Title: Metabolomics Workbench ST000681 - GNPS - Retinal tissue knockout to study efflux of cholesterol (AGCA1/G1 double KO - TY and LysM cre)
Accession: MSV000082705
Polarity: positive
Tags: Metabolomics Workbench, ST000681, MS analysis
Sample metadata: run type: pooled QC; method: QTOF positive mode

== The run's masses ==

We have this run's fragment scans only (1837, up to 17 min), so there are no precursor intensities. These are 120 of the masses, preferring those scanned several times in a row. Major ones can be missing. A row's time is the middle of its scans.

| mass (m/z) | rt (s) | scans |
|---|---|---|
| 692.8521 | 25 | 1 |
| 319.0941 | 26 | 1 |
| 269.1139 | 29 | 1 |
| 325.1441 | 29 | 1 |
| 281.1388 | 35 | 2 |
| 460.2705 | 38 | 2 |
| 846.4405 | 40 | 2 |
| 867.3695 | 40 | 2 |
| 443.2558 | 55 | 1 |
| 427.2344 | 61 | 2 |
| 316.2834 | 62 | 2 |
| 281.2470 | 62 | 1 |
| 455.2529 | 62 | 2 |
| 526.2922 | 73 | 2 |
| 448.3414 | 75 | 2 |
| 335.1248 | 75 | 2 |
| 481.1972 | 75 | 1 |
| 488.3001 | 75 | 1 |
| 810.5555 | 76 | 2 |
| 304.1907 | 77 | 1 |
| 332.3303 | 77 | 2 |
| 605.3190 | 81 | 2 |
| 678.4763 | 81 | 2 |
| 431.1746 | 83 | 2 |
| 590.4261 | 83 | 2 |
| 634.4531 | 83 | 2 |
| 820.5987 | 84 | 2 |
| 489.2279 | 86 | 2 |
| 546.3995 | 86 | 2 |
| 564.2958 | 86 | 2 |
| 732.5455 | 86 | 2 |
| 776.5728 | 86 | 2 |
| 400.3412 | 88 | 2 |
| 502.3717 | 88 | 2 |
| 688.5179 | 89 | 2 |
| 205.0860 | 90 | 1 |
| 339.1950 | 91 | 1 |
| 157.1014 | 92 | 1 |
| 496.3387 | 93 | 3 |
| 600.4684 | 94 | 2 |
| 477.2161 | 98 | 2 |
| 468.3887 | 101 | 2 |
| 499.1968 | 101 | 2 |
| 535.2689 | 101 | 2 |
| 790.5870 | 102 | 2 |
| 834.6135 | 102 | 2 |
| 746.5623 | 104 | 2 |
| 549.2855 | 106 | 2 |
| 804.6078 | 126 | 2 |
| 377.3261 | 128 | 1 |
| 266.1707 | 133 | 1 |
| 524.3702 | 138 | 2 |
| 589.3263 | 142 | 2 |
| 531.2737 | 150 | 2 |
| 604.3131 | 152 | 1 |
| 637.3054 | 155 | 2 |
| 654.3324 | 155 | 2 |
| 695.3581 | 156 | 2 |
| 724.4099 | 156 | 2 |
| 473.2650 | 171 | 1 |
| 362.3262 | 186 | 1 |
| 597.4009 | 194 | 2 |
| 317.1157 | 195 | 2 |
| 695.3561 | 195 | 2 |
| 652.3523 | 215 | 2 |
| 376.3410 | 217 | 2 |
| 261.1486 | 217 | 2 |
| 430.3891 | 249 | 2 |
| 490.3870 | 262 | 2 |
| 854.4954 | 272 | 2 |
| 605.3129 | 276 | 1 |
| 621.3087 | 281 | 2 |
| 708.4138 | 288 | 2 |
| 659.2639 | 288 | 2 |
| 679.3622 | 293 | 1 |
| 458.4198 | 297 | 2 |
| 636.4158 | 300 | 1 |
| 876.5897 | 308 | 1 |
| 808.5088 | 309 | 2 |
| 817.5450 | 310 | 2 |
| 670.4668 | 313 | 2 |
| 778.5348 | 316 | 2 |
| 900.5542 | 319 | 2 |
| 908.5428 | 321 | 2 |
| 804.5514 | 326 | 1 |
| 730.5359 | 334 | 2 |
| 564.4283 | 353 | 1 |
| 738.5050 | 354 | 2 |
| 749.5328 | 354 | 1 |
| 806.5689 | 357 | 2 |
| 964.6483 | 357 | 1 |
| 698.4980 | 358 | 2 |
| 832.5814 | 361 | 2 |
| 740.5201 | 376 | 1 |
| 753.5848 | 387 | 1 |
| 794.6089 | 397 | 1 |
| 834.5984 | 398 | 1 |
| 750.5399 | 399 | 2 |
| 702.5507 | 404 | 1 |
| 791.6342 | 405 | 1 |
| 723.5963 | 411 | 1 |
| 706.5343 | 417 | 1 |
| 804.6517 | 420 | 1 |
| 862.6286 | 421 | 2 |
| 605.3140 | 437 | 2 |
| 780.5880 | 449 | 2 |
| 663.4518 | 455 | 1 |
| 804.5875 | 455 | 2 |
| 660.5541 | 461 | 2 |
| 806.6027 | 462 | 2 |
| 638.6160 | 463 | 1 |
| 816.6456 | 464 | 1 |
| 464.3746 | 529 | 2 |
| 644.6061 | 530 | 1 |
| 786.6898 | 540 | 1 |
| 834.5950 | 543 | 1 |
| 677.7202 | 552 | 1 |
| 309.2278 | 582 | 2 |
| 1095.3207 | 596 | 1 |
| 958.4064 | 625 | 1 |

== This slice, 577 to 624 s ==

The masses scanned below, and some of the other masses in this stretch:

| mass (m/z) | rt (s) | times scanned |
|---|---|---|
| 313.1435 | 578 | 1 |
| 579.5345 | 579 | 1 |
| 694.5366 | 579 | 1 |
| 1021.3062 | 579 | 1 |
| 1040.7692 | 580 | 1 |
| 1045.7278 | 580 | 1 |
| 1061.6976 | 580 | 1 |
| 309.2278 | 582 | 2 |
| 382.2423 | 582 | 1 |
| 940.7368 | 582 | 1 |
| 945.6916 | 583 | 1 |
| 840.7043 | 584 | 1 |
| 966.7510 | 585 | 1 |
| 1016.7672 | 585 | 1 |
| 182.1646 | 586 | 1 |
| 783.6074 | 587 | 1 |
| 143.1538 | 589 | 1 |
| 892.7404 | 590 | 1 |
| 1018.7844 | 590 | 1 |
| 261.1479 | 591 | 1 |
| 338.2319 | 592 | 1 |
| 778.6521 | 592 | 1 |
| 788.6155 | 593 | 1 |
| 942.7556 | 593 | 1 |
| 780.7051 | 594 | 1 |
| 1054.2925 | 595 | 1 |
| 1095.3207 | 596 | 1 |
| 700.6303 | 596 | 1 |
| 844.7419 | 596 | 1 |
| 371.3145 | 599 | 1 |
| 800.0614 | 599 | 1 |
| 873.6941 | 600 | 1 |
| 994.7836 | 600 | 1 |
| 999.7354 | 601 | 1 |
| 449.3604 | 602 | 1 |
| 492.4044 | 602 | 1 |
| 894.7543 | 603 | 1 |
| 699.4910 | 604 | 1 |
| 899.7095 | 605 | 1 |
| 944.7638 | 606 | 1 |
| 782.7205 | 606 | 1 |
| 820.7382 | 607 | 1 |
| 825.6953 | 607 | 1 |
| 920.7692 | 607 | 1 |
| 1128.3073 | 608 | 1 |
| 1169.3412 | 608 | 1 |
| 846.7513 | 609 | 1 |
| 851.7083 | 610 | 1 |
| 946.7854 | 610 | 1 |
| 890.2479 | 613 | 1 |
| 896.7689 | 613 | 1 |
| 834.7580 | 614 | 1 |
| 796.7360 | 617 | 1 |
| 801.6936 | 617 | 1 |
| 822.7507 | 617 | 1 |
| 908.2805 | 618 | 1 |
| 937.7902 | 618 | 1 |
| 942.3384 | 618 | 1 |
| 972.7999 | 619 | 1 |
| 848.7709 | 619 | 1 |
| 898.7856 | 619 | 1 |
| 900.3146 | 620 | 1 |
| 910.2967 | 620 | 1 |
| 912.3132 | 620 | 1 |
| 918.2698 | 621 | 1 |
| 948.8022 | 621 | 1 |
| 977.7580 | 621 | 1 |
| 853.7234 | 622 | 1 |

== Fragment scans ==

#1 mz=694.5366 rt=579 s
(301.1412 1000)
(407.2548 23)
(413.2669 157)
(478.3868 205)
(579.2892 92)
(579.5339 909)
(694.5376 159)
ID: Likely formula C37H73O8P ([M+NH4]+, ion C37H77NO8P+). Estimated probability 0.96. Class: Glycerophospholipids.
Peaks: 301.1412 = C11H26O7P+ | 413.2669 = C19H42O7P+ | 694.5376 = C37H77NO8P+ precursor

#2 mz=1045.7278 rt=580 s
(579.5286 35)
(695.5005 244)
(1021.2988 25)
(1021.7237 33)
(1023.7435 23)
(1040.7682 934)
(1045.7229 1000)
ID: Best ion formula, uncertain: C69H98NaO6+.

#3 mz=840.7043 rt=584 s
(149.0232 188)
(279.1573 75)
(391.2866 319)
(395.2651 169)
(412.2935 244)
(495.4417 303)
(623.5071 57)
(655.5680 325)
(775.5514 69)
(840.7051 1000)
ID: Best ion formula, uncertain: C53H94NO6+. Estimated probability 0.83.
Peaks: 149.0232 = C8H5O3+ | 391.2866 = C24H39O4+ | 395.2651 = C22H37NO5+• | 495.4417 = C31H59O4+ | 623.5071 = C41H67O4+ | 655.5680 = C43H75O4+ loss of C10H19NO2 | 840.7051 = C53H94NO6+ precursor

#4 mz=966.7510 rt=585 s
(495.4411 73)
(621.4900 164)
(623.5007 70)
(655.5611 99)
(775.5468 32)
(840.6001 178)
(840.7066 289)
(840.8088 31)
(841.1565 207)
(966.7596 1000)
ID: Best ion formula, uncertain: C63H100NO6+. Estimated probability 0.77.
Peaks: 495.4411 = C31H59O4+ | 621.4900 = C41H65O4+ | 623.5007 = C41H67O4+ | 966.7596 = C63H100NO6+ precursor

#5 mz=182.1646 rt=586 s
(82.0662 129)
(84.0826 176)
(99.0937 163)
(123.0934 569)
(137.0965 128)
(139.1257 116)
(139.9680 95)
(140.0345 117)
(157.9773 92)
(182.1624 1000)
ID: Low-mass fragments fit 82.0662 C5H8N+. No confident formula. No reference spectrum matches.

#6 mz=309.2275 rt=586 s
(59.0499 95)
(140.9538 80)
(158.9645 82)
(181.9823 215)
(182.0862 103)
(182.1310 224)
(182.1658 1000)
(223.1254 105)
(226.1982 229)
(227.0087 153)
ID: Low-mass fragments fit 59.0499 C3H7O+. No confident formula. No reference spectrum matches.

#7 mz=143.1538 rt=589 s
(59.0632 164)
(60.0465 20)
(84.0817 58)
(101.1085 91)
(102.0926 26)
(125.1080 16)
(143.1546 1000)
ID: Likely formula C8H18N2 ([M+H]+, ion C8H19N2+).

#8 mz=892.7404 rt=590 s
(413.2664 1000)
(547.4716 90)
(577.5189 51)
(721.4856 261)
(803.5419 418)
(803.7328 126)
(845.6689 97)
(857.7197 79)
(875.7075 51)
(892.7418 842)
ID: Best ion formula, uncertain: C57H98NO6+. This scan alone may not settle the call.

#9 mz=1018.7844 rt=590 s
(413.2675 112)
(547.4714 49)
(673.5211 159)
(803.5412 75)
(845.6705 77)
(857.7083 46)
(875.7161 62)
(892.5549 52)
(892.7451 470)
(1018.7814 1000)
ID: Composition C67H104NO6+; not identified further. Estimated probability 0.96. Class: Glycerolipids. This scan alone may not settle the call.
Peaks: 413.2675 = C26H37O4+ | 673.5211 = C45H69O4+ | 845.6705 = C55H89O6+ loss of C12H15N | 857.7083 = C57H93O5+ loss of C10H11NO | 875.7161 = C57H95O6+ loss of C10H9N | 892.7451 = C57H98NO6+ loss of C10H6 | 1018.7814 = C67H104NO6+ precursor

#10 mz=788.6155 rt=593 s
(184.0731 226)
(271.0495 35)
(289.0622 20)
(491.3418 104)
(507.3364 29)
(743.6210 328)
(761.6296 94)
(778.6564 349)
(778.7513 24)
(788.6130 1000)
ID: phosphatidylcholine; PC 36:1; C44H86NO8P; [M+H]+.
Peaks: 184.0731 = C5H15NO4P+ | 788.6130 = C44H87NO8P+ precursor

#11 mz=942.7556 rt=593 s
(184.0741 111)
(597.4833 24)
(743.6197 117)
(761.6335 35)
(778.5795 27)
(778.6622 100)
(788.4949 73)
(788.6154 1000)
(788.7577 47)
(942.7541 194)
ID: Best ion formula, uncertain: C61H100NO6+. This scan alone may not settle the call. Estimated probability 0.73.
Peaks: 743.6197 = C47H83O6+ loss of C14H17N | 778.6622 = C55H86O2+• | 788.6154 = C51H82NO5+ loss of C10H18O | 942.7541 = C61H100NO6+ precursor

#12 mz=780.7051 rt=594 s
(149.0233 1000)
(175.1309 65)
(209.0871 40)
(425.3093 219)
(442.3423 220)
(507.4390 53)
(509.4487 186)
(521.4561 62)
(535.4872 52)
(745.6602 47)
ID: Best ion formula, uncertain: C48H94NO6+.
Peaks: 149.0233 = C8H5O3+ | 507.4390 = C32H59O4+ | 521.4561 = C33H61O4+

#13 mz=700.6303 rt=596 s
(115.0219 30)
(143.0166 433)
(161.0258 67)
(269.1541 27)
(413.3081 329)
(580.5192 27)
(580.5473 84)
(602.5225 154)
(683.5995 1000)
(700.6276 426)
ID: Tentatively octadecyl 3-(3-octadecoxy-3-oxopropyl)sulfanylpropanoate, CCCCCCCCCCCCCCCCCCOC(=O)CCSCCC(=O)OCCCCCCCCCCCCCCCCCC or a related isomer (C42H82O4S, [M+NH4]+). Estimated probability 0.51.
Peaks: 143.0166 = C6H7O2S+ | 580.5473 = C37H74NOS+ loss of C5H12O3 | 602.5225 = C35H72NO4S+ loss of C7H14 | 683.5995 = C42H83O4S+ loss of NH3 | 700.6276 = C42H86NO4S+ precursor

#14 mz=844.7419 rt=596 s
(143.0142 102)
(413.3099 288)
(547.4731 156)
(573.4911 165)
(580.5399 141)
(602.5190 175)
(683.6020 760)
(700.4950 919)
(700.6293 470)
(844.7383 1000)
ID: Best ion formula, uncertain: C53H98NO6+. Estimated probability 0.65.
Peaks: 413.3099 = C30H39N+• | 547.4731 = C35H63O4+ | 573.4911 = C37H65O4+ | 602.5190 = C38H68NO4+ | 683.6020 = C45H79O4+ loss of C8H19NO2 | 700.6293 = C45H82NO4+ loss of C8H16O2 | 844.7383 = C53H98NO6+ precursor

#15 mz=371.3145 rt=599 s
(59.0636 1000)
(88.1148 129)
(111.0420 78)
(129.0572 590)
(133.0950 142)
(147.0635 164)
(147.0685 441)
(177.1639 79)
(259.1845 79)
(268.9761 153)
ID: Best ion formula, uncertain: C22H43O4+. This spectrum alone may not be enough to confirm it.

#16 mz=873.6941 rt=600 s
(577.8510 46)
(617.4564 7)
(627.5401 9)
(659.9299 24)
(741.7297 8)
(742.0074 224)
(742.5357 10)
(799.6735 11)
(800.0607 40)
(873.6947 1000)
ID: Composition C55H94NaO6+; not identified further. Another ion of the same compound would help confirm this.

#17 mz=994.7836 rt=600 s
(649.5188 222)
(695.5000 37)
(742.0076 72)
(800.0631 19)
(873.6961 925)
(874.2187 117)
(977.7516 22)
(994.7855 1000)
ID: Level 3: TG 62:13 | C65H100O6 | [M+NH4]+. Sum composition; the individual chains are not resolved.
Peaks: 649.5188 = C43H69O4+ | 873.6961 = C57H93O6+ loss of C8H11N | 994.7855 = C65H104NO6+ precursor

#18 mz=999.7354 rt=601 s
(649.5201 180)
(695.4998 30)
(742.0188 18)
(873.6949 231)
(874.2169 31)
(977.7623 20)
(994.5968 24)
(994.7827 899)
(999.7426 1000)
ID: Appears at about the same time as scan 17, and the two masses fit one molecule, C65H100O6, as [M+NH4]+ there and [M+Na]+ here. That would make the ion C65H100NaO6+.

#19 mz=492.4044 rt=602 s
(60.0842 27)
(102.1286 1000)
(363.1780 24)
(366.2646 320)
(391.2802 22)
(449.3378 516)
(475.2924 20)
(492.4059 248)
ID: Best ion formula, uncertain: C30H54NO4+. Estimated probability 0.66.
Peaks: 102.1286 = C6H16N+ | 366.2646 = C21H36NO4+ loss of C9H18 | 492.4059 = C30H54NO4+ precursor

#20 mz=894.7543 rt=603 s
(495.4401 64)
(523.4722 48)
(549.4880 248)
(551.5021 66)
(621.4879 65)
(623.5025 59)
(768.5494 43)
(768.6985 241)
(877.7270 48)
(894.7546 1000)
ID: triacylglycerol; TG 54:7; C57H96O6; [M+NH4]+. Sum composition; the individual chains are not resolved.
Peaks: 495.4401 = C31H59O4+ | 523.4722 = C33H63O4+ | 549.4880 = C35H65O4+ | 551.5021 = C35H67O4+ | 621.4879 = C41H65O4+ | 623.5025 = C41H67O4+ | 877.7270 = C57H97O6+ loss of NH3 | 894.7546 = C57H100NO6+ precursor

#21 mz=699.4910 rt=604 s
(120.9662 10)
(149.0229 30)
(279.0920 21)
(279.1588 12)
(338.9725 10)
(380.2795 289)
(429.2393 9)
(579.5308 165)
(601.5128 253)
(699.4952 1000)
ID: Best ion formula, uncertain: C37H73NaO8P+.

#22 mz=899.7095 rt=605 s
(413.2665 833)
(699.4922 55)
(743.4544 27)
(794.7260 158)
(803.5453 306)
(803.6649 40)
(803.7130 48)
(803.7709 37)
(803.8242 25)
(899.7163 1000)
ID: Comes out with scan 20, and together they fit one molecule, C57H96O6, as [M+NH4]+ there and [M+Na]+ here. The ion is then C57H96NaO6+.
Peaks: 413.2665 = C24H38NaO4+ | 794.7260 = C55H95NaO+• | 899.7163 = C57H96NaO6+ precursor

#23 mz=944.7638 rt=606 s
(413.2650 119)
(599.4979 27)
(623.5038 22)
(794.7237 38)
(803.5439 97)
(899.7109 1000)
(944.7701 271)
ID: Likely formula C61H98O6 ([M+NH4]+, ion C61H102NO6+). Estimated probability 0.94. Class: Glycerolipids.
Peaks: 899.7109 = C59H95O6+ loss of C2H7N | 944.7701 = C61H102NO6+ precursor

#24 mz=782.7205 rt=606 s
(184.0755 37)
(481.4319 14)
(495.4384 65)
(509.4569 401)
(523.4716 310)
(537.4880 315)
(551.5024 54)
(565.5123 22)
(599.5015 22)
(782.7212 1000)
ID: [M+NH4]+ of TG 45:0, C48H92O6 (rule-based lipid annotation). Only the total of carbons and double bonds is known.
Peaks: 509.4569 = C32H61O4+ | 523.4716 = C33H63O4+ | 537.4880 = C34H65O4+ | 551.5024 = C35H67O4+ | 782.7212 = C48H96NO6+ precursor

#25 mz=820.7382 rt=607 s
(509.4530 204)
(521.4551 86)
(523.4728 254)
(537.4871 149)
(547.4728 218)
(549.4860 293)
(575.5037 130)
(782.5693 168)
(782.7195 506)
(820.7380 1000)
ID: Lipid: TG 48:2 (C51H94O6, [M+NH4]+). Only the total of carbons and double bonds is known.
Peaks: 521.4551 = C33H61O4+ | 523.4728 = C33H63O4+ | 537.4871 = C34H65O4+ | 547.4728 = C35H63O4+ | 549.4860 = C35H65O4+ | 575.5037 = C37H67O4+ | 820.7380 = C51H98NO6+ precursor

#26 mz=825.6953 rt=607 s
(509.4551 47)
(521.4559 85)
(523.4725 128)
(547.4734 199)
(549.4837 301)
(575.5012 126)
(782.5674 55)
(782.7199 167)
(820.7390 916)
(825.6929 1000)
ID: Comes out with scan 25, and together they fit one molecule, C51H94O6, as [M+NH4]+ there and [M+Na]+ here. The ion is then C51H94NaO6+.

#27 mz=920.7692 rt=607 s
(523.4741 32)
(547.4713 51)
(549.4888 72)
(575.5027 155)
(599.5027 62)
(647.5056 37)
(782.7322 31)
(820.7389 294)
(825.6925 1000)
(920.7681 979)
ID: Composition C59H102NO6+; not identified further.

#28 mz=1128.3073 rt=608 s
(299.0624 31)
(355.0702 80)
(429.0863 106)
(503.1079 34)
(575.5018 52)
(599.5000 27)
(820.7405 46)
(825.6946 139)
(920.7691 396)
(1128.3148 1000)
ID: Reads as siloxane background ion. This scan alone may not settle the call. Estimated probability 0.93.

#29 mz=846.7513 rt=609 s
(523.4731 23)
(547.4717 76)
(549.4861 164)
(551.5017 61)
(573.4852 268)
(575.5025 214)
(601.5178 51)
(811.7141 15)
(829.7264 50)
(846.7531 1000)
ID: triacylglycerol; TG 50:3; C53H96O6; [M+NH4]+.
Peaks: 523.4731 = C33H63O4+ | 547.4717 = C35H63O4+ | 549.4861 = C35H65O4+ | 551.5017 = C35H67O4+ | 575.5025 = C37H67O4+ | 601.5178 = C39H69O4+ | 811.7141 = C53H95O5+ loss of H2O + NH3 | 829.7264 = C53H97O6+ loss of NH3 | 846.7531 = C53H100NO6+ precursor

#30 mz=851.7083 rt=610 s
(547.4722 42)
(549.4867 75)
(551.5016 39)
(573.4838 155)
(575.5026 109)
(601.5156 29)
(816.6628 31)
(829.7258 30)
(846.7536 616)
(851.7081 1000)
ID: Appears at about the same time as scan 29, and the two masses fit one molecule, C53H96O6, as [M+NH4]+ there and [M+Na]+ here. So this ion is probably C53H96NaO6+.

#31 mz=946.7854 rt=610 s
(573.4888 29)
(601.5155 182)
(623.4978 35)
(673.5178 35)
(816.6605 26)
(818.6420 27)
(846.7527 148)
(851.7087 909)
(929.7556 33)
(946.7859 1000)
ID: Best ion formula, uncertain: C61H104NO6+.
Peaks: 851.7087 = C55H95O6+ loss of C6H9N | 946.7859 = C61H104NO6+ precursor

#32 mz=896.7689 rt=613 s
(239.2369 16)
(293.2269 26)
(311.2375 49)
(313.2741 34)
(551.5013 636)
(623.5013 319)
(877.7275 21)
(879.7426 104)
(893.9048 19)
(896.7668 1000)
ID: [M+NH4]+ of TG 54:6, C57H98O6 (rule-based lipid annotation). Only the total of carbons and double bonds is known.
Peaks: 293.2269 = C22H29+ | 311.2375 = C22H31O+ | 313.2741 = C19H37O3+ | 551.5013 = C35H67O4+ | 623.5013 = C41H67O4+ | 879.7426 = C57H99O6+ loss of NH3 | 896.7668 = C57H102NO6+ precursor

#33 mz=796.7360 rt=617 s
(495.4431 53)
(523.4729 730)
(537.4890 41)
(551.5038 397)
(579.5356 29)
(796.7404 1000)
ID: Level 3: TG 46:0 | C49H94O6 | [M+NH4]+. Sum composition; the individual chains are not resolved.
Peaks: 495.4431 = C31H59O4+ | 523.4729 = C33H63O4+ | 537.4890 = C34H65O4+ | 551.5038 = C35H67O4+ | 796.7404 = C49H98NO6+ precursor

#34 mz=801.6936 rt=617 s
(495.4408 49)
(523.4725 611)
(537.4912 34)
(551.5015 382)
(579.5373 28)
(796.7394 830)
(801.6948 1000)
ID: Comes out with scan 33, and together they fit one molecule, C49H94O6, as [M+NH4]+ there and [M+Na]+ here. The ion is then C49H94NaO6+.
Peaks: 537.4912 = C34H65O4+ | 801.6948 = C49H94NaO6+ precursor

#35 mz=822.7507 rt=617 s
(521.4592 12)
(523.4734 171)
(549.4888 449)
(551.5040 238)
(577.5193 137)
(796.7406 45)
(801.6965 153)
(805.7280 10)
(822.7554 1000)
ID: triacylglycerol; TG 48:1; C51H96O6; [M+NH4]+.
Peaks: 523.4734 = C33H63O4+ | 549.4888 = C35H65O4+ | 551.5040 = C35H67O4+ | 577.5193 = C37H69O4+ | 796.7406 = C49H98NO6+ loss of C2H2 | 822.7554 = C51H100NO6+ precursor

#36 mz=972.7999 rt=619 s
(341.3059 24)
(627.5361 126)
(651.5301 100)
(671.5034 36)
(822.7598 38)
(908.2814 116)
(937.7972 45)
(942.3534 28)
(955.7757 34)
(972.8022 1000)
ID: Composition C63H106NO6+; not identified further.

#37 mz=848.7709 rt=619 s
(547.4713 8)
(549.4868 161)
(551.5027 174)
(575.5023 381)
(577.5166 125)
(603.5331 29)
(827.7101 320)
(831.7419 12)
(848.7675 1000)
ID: Level 3: TG 50:2 | C53H98O6 | [M+NH4]+.
Peaks: 549.4868 = C35H65O4+ | 551.5027 = C35H67O4+ | 575.5023 = C37H67O4+ | 577.5166 = C37H69O4+ | 603.5331 = C39H71O4+ | 848.7675 = C53H102NO6+ precursor

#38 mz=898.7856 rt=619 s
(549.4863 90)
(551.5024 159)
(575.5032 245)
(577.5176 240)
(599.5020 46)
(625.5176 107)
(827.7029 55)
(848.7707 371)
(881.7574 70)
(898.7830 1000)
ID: Composition C57H104NO6+; not identified further. Estimated probability 1.00. Class: Glycerolipids.
Peaks: 549.4863 = C35H65O4+ | 551.5024 = C35H67O4+ | 575.5032 = C37H67O4+ | 577.5176 = C37H69O4+ | 599.5020 = C39H67O4+ | 625.5176 = C41H69O4+ | 827.7029 = C52H93NO6+• | 848.7707 = C53H102NO6+ loss of C4H2 | 881.7574 = C57H101O6+ loss of NH3 | 898.7830 = C57H104NO6+ precursor

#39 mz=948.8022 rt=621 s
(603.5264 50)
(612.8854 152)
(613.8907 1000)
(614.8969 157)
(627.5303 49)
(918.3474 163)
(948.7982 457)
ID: Best ion formula, uncertain: C61H106NO6+. Much of the strong signal is not assigned to this ion.

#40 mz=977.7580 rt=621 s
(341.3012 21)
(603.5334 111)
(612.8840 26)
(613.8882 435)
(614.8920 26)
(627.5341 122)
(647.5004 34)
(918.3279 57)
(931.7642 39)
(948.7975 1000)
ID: Composition C63H102NaO6+; not identified further. Another ion of the same compound would help confirm this. Much of the strong signal is not assigned to this ion.

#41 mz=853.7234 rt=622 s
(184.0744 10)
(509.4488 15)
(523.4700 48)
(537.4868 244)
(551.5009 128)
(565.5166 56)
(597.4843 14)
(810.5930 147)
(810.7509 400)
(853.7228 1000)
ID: Elutes with scan 37, and the two masses fit one molecule, C53H98O6, as [M+NH4]+ there and [M+Na]+ here. The ion is then C53H98NaO6+.

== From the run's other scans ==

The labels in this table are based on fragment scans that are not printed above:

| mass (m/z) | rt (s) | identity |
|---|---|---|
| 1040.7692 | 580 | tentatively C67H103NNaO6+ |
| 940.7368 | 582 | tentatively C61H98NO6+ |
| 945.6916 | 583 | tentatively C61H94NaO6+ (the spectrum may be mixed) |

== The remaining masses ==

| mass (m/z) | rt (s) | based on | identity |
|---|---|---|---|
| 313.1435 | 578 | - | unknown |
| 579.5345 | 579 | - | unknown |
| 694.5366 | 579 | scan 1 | probably C37H73O8P [M+NH4]+ |
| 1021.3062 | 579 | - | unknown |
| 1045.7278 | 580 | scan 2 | tentatively C69H98NaO6+ |
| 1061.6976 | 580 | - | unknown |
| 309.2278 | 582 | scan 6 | unknown |
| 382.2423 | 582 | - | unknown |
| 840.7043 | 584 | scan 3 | tentatively C53H94NO6+ |
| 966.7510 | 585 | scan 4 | tentatively C63H100NO6+ |
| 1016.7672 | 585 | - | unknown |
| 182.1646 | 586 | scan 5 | unknown |
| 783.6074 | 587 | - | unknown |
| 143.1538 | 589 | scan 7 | probably C8H18N2 [M+H]+ |
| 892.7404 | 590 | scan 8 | tentatively C57H98NO6+ |
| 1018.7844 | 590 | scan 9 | probably C67H104NO6+ |
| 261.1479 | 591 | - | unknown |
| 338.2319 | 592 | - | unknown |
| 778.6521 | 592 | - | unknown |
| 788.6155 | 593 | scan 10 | PC 36:1, C44H86NO8P [M+H]+ |
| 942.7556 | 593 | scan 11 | tentatively C61H100NO6+ |
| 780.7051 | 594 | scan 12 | tentatively C48H94NO6+ |
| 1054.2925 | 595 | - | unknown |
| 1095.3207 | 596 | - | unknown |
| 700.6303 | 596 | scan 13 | tentatively octadecyl 3-(3-octadecoxy-3-oxopropyl)sulfanylpropanoate or an isomer, C42H82O4S [M+NH4]+, usually a lab contaminant |
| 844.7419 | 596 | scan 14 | tentatively C53H98NO6+ |
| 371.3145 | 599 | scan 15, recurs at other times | tentatively C22H43O4+ (perhaps background, or a peak's tail) |
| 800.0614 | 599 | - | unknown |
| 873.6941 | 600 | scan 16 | probably C55H94NaO6+ |
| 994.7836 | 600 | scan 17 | TG 62:13, C65H100O6 [M+NH4]+ |
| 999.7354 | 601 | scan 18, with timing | probably [M+Na]+ of the molecule that gives 994.7836 (TG 62:13) |
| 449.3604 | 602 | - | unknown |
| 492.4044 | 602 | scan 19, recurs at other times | tentatively C30H54NO4+ (perhaps background, or a peak's tail) |
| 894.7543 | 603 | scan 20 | TG 54:7, C57H96O6 [M+NH4]+ |
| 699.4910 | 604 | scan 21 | tentatively C37H73NaO8P+ |
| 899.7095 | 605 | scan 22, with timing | probably [M+Na]+ of the molecule that gives 894.7543 (TG 54:7) |
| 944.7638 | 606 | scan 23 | probably C61H98O6 [M+NH4]+ |
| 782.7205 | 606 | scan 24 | TG 45:0, C48H92O6 [M+NH4]+ |
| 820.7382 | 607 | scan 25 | TG 48:2, C51H94O6 [M+NH4]+ |
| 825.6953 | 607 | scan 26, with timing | probably [M+Na]+ of the molecule that gives 820.7382 (TG 48:2) |
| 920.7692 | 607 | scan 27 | probably C59H102NO6+ |
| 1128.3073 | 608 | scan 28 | probably a siloxane background ion |
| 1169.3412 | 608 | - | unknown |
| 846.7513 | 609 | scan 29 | TG 50:3, C53H96O6 [M+NH4]+ |
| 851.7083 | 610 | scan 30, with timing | probably [M+Na]+ of the molecule that gives 846.7513 (TG 50:3) |
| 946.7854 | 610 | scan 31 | tentatively C61H104NO6+ |
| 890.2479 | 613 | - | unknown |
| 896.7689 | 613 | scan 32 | TG 54:6, C57H98O6 [M+NH4]+ |
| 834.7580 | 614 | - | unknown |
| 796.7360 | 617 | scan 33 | TG 46:0, C49H94O6 [M+NH4]+ |
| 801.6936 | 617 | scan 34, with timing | probably [M+Na]+ of the molecule that gives 796.7360 (TG 46:0) |
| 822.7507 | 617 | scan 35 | TG 48:1, C51H96O6 [M+NH4]+ |
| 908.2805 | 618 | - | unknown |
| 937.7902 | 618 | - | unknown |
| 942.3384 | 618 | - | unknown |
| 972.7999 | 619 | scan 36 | probably C63H106NO6+ |
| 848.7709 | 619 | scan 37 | TG 50:2, C53H98O6 [M+NH4]+ |
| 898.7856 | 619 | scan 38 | C57H104NO6+ |
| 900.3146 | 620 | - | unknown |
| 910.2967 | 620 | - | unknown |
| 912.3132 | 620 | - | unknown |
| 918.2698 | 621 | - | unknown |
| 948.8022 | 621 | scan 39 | tentatively C61H106NO6+ (the spectrum may be mixed) |
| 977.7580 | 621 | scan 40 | probably C63H102NaO6+ (the spectrum may be mixed) |
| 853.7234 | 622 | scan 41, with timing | probably [M+Na]+ of the molecule that gives 848.7709 (TG 50:2) |

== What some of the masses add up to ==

- At 600 s, 2 masses probably come from one molecule, TG 62:13 (C65H100O6): 994.7836 [M+NH4]+ and 999.7354 [M+Na]+.
- At 603 s, 2 masses probably come from one molecule, TG 54:7 (C57H96O6): 894.7543 [M+NH4]+ and 899.7095 [M+Na]+.
- At 607 s, 2 masses probably come from one molecule, TG 48:2 (C51H94O6): 820.7382 [M+NH4]+ and 825.6953 [M+Na]+.
- At 609 s, 2 masses probably come from one molecule, TG 50:3 (C53H96O6): 846.7513 [M+NH4]+ and 851.7083 [M+Na]+.
- At 617 s, 2 masses probably come from one molecule, TG 46:0 (C49H94O6): 796.7360 [M+NH4]+ and 801.6936 [M+Na]+.
- At 619 s, 2 masses probably come from one molecule, TG 50:2 (C53H98O6): 848.7709 [M+NH4]+ and 853.7234 [M+Na]+.